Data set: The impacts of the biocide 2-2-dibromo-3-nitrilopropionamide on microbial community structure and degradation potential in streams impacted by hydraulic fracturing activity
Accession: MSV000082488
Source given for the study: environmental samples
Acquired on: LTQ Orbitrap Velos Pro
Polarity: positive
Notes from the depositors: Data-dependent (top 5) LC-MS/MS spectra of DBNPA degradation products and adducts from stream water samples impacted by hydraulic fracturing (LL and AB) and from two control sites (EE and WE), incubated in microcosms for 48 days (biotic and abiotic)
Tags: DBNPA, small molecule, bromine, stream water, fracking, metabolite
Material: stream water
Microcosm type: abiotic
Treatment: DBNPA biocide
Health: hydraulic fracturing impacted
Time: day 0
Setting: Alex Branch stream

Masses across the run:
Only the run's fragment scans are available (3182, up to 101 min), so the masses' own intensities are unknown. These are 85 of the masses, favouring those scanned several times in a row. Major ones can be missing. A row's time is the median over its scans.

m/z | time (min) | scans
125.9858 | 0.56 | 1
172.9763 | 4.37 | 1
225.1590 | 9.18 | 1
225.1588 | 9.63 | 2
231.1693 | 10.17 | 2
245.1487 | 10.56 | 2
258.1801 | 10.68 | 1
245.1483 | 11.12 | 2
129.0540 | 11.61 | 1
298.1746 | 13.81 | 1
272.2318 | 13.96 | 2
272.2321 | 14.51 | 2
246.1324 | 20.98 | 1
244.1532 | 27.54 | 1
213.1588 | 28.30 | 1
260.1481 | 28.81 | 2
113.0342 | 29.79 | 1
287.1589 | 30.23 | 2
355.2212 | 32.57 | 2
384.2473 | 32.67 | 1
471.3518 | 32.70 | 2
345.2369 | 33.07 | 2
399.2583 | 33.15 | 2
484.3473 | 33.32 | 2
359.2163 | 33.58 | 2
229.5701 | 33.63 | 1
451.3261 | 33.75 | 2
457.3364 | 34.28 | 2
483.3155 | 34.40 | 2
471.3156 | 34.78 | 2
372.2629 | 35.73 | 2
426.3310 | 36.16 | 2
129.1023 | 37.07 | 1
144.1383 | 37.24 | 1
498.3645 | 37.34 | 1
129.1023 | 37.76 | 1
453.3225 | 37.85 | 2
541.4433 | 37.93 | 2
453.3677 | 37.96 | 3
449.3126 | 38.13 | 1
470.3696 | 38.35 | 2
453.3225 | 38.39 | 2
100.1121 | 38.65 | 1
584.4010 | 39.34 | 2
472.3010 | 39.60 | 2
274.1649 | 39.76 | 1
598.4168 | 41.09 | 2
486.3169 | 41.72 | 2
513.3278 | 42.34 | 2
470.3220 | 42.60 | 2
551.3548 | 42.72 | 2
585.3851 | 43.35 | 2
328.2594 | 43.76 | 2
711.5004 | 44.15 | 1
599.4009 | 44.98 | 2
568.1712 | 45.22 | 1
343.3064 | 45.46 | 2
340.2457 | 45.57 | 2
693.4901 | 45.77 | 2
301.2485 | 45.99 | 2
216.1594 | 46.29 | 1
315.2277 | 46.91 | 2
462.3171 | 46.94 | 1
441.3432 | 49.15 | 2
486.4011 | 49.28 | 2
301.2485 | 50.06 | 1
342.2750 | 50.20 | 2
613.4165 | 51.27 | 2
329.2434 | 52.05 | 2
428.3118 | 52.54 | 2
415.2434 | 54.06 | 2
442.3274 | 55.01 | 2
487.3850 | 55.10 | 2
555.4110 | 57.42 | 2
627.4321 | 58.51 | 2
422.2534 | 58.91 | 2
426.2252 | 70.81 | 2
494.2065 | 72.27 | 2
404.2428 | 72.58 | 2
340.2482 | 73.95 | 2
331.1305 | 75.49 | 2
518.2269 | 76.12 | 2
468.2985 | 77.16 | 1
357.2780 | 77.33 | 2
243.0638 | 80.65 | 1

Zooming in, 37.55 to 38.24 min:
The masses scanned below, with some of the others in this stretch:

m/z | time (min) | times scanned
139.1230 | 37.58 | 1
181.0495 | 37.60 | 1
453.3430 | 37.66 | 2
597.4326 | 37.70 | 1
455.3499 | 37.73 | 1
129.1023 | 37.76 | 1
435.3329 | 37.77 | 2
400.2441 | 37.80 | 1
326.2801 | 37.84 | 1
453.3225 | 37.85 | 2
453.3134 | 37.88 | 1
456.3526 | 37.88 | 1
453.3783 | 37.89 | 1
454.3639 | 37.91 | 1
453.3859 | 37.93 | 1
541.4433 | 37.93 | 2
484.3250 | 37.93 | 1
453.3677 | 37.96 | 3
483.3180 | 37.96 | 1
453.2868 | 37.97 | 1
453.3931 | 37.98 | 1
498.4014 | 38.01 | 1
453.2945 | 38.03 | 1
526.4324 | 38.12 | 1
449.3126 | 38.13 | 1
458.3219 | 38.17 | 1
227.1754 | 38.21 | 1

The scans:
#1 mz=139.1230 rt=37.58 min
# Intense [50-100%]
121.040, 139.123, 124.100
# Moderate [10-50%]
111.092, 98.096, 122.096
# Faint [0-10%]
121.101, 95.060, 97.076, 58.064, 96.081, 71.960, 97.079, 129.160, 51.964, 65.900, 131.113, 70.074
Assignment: Ion formula probably C8H15N2+. (p = 0.82).
Candidates for C8H14N2 [M+H]+, with the chance of each:
- 0.05 5-methyl-6-propan-2-yl-2,3-dihydropyrazine, CC1=NCCN=C1C(C)C
- 0.05 5-methyl-6-propyl-2,3-dihydropyrazine, CCCC1=NCCN=C1C
- 0.90 something else
Annotated peaks:
- m/z 58.064 C3H8N+ loss of C5H7N
- m/z 95.060 C5H7N2+ loss of C3H8
- m/z 96.081 C6H10N+ loss of C2H5N
- m/z 97.076 C5H9N2+ loss of C3H6
- m/z 98.096 C6H12N+ loss of C2H3N
- m/z 111.092 C6H11N2+ loss of C2H4
- m/z 122.096 C8H12N+ loss of NH3
- m/z 139.123 precursor

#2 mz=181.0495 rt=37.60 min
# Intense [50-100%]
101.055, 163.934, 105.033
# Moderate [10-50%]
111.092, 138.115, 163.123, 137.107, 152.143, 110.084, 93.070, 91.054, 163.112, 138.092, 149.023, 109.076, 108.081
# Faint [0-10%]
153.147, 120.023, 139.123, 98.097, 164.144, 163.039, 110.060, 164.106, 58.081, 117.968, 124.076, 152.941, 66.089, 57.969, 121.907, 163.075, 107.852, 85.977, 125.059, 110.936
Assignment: Ion formula probably C9H9O4+.

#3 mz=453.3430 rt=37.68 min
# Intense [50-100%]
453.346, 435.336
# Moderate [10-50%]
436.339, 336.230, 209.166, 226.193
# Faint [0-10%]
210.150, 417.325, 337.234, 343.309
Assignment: Tentatively O=C1CCCCC(=O)NCCCCCCNC(=O)CCCCC(=O)NCCCCCCN1 (C24H44N4O4, [M+H]+). (p = 0.65). Likely class: Lactams.
Candidates for C24H44N4O4 [M+H]+, with the chance of each:
- 0.65 O=C1CCCCC(=O)NCCCCCCNC(=O)CCCCC(=O)NCCCCCCN1
- 0.08 O=C1CCCCCNC(=O)CCCCCNC(=O)CCCCCNC(=O)CCCCCN1
- 0.27 something else
Annotated peaks:
- m/z 209.166 C12H21N2O+
- m/z 210.150 C12H20NO2+
- m/z 435.336 C24H43N4O3+ loss of H2O
- m/z 453.346 precursor

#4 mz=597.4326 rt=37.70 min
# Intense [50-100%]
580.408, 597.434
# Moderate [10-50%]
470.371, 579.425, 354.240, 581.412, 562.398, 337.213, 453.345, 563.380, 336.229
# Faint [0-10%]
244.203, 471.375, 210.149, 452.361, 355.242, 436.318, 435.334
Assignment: Losses from the precursor: NH3 to 580.408, H2O to 579.425, H2O + NH3 to 562.398. No formula scored well. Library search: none.

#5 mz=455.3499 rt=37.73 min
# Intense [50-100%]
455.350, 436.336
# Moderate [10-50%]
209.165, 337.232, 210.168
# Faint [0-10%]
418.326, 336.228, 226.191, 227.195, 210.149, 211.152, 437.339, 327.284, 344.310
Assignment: Ion formula probably C24H45N4O4+. What was isolated is the M+2 isotope of that ion.

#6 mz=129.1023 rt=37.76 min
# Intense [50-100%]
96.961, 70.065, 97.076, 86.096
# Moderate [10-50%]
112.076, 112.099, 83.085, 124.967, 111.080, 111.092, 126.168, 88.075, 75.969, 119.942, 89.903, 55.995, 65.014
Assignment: Likely formula C6H12N2O ([M+H]+, ion C6H13N2O+). (p = 0.82).
Annotated peaks:
- m/z 70.065 C4H8N+ loss of C2H5NO
- m/z 86.096 C5H12N+ loss of HNCO
- m/z 88.075 C4H10NO+ loss of C2H3N
- m/z 97.076 C5H9N2+ loss of CH4O
- m/z 111.092 C6H11N2+ loss of H2O
- m/z 112.076 C6H10NO+ loss of NH3

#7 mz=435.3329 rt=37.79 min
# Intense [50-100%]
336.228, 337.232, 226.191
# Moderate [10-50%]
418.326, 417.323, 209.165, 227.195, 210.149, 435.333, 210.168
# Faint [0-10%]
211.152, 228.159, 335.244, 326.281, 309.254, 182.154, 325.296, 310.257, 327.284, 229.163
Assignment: Ion formula probably C24H43N4O3+. (p = 0.71).
Annotated peaks:
- m/z 209.165 C12H21N2O+
- m/z 210.149 C12H20NO2+
- m/z 226.191 C12H24N3O+
- m/z 228.159 C12H22NO3+
- m/z 326.281 C18H36N3O2+
- m/z 335.244 C18H31N4O2+
- m/z 336.228 C18H30N3O3+ loss of C6H13N
- m/z 417.323 C24H41N4O2+ loss of H2O
- m/z 435.333 precursor

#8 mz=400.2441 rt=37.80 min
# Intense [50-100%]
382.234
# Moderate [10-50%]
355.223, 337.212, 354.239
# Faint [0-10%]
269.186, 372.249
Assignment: Ion formula probably C19H34N3O6+. (p = 0.65).
Annotated peaks:
- m/z 269.186 C14H25N2O3+
- m/z 337.212 C18H29N2O4+ loss of CH5NO2
- m/z 354.239 C18H32N3O4+ loss of CH2O2
- m/z 355.223 C18H31N2O5+ loss of CH3NO
- m/z 382.234 C19H32N3O5+ loss of H2O

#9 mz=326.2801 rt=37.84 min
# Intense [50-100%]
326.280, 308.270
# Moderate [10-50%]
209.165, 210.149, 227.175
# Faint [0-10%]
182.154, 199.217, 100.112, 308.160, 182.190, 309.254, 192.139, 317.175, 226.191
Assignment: The ion is C18H36N3O2+. (p = 0.99).
Candidates for C18H35N3O2 [M+H]+, with the chance of each:
- 0.14 O=C1CCCCC(=O)NCCCCCCNCCCCCCN1 (in silico)
- 0.86 something else
Annotated peaks:
- m/z 100.112 C6H14N+
- m/z 182.154 C11H20NO+
- m/z 182.190 C12H24N+
- m/z 199.217 C12H27N2+
- m/z 209.165 C12H21N2O+
- m/z 210.149 C12H20NO2+
- m/z 227.175 C12H23N2O2+ loss of C6H13N
- m/z 308.270 C18H34N3O+ loss of H2O
- m/z 326.280 precursor

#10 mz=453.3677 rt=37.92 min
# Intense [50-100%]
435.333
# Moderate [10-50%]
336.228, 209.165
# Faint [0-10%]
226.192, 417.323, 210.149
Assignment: Ranked ion formulas (unconfirmed): C26H49N2O4+, score 0.68. Top candidate: [M+H]+ of C26H48N2O4. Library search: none.

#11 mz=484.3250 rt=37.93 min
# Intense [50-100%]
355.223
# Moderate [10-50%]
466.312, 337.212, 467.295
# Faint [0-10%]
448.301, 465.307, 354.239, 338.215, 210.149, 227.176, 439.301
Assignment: Ranked ion formulas (unconfirmed): C24H47NNaO7+, score 0.62. Top candidate: [M+Na]+ of C24H47NO7. If C24H47NNaO7+: fragments: 467.295 C24H44NaO7+, 466.312 C24H45NNaO6+. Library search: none.

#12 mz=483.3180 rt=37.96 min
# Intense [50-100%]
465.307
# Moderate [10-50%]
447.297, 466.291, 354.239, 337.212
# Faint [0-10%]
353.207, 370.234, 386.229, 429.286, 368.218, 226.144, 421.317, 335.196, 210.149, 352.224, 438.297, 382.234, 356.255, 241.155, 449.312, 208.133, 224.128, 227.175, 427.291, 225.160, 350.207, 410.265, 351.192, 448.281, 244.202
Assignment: Likely formula C24H42N4O6 ([M+H]+, ion C24H43N4O6+). (p = 0.93).
Annotated peaks:
- m/z 226.144 C12H20NO3+
- m/z 337.212 C18H29N2O4+
- m/z 353.207 C18H29N2O5+
- m/z 354.239 C18H32N3O4+
- m/z 368.218 C18H30N3O5+
- m/z 370.234 C18H32N3O5+
- m/z 386.229 C18H32N3O6+ loss of C6H11N
- m/z 429.286 C24H37N4O3+ loss of 3 H2O
- m/z 447.297 C24H39N4O4+ loss of 2 H2O
- m/z 465.307 C24H41N4O5+ loss of H2O
- m/z 466.291 C24H40N3O6+ loss of NH3

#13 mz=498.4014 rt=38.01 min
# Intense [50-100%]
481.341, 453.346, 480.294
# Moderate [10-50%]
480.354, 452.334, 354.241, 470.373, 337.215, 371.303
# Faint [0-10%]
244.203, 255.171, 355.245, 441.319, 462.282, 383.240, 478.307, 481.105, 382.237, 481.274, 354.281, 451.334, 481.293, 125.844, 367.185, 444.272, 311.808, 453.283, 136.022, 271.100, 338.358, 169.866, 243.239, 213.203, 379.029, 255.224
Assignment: Losses from the precursor: C2H4 to 470.373, C2H7N to 453.346. No formula scored well. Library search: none.

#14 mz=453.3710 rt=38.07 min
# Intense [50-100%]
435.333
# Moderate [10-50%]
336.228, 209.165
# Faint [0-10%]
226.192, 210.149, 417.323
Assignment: Ranked ion formulas (unconfirmed): C26H49N2O4+, score 0.10. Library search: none.

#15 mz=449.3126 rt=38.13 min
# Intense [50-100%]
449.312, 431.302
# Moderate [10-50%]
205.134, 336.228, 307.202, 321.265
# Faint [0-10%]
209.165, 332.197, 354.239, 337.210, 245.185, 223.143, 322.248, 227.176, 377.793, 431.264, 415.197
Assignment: Ion formula probably C24H41N4O4+. (p = 0.87).
Annotated peaks:
- m/z 205.134 C12H17N2O+
- m/z 209.165 C12H21N2O+
- m/z 307.202 C17H27N2O3+
- m/z 321.265 C18H33N4O+
- m/z 332.197 C18H26N3O3+
- m/z 336.228 C18H30N3O3+
- m/z 337.210 C18H29N2O4+
- m/z 354.239 C18H32N3O4+ loss of C6H9N
- m/z 431.302 C24H39N4O3+ loss of H2O
- m/z 449.312 precursor

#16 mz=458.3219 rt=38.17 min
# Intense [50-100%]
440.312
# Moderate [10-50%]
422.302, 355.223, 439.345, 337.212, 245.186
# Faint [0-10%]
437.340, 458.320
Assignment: Likely formula C23H43N3O6 ([M+H]+, ion C23H44N3O6+). (p = 0.96).
Annotated peaks:
- m/z 245.186 C12H25N2O3+
- m/z 355.223 C18H31N2O5+
- m/z 422.302 C23H40N3O4+ loss of 2 H2O
- m/z 440.312 C23H42N3O5+ loss of H2O
- m/z 458.320 precursor

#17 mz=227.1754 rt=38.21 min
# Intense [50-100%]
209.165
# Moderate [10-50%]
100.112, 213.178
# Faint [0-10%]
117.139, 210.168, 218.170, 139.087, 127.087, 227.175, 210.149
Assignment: Likely formula C12H22N2O2 ([M+H]+, ion C12H23N2O2+). (p = 0.78).
Candidates for C12H22N2O2 [M+H]+, with the chance of each:
- 0.12 1,8-diazacyclotetradecane-2,7-dione, O=C1CCCCC(=O)NCCCCCCN1
- 0.88 something else
Annotated peaks:
- m/z 100.112 C6H14N+
- m/z 117.139 C6H17N2+
- m/z 139.087 C7H11N2O+ loss of C5H12O
- m/z 209.165 C12H21N2O+ loss of H2O
- m/z 227.175 precursor

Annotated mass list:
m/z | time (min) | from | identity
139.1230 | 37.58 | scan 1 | tentatively C8H15N2+
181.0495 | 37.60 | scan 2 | tentatively C9H9O4+
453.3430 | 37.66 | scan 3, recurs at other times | tentatively O=C1CCCCC(=O)NCCCCCCNC(=O)CCCCC(=O)NCCCCCCN1, C24H44N4O4 [M+H]+, usually a lab contaminant (perhaps background, or a peak's tail)
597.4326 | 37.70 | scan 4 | unlabelled
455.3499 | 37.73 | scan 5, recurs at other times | perhaps an isotope peak of C24H45N4O4+ (perhaps background, or a peak's tail)
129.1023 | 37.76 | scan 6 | probably C6H12N2O [M+H]+
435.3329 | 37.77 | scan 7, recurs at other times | tentatively C24H43N4O3+ (perhaps background, or a peak's tail)
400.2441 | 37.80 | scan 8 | tentatively C19H34N3O6+
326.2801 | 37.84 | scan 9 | C18H36N3O2+
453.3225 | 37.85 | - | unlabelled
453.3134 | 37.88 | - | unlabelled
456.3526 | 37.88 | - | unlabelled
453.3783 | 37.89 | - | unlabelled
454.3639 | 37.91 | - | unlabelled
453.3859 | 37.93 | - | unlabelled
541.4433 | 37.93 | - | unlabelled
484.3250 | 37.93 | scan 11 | unlabelled
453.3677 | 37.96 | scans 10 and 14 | unlabelled
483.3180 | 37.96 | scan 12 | probably C24H42N4O6 [M+H]+
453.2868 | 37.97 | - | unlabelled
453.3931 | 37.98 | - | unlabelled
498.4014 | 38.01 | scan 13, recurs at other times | unlabelled (perhaps background, or a peak's tail)
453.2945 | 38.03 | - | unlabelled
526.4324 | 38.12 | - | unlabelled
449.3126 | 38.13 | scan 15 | tentatively C24H41N4O4+
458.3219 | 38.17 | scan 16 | probably C23H43N3O6 [M+H]+
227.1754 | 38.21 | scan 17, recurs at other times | probably C12H22N2O2 [M+H]+ (perhaps background, or a peak's tail)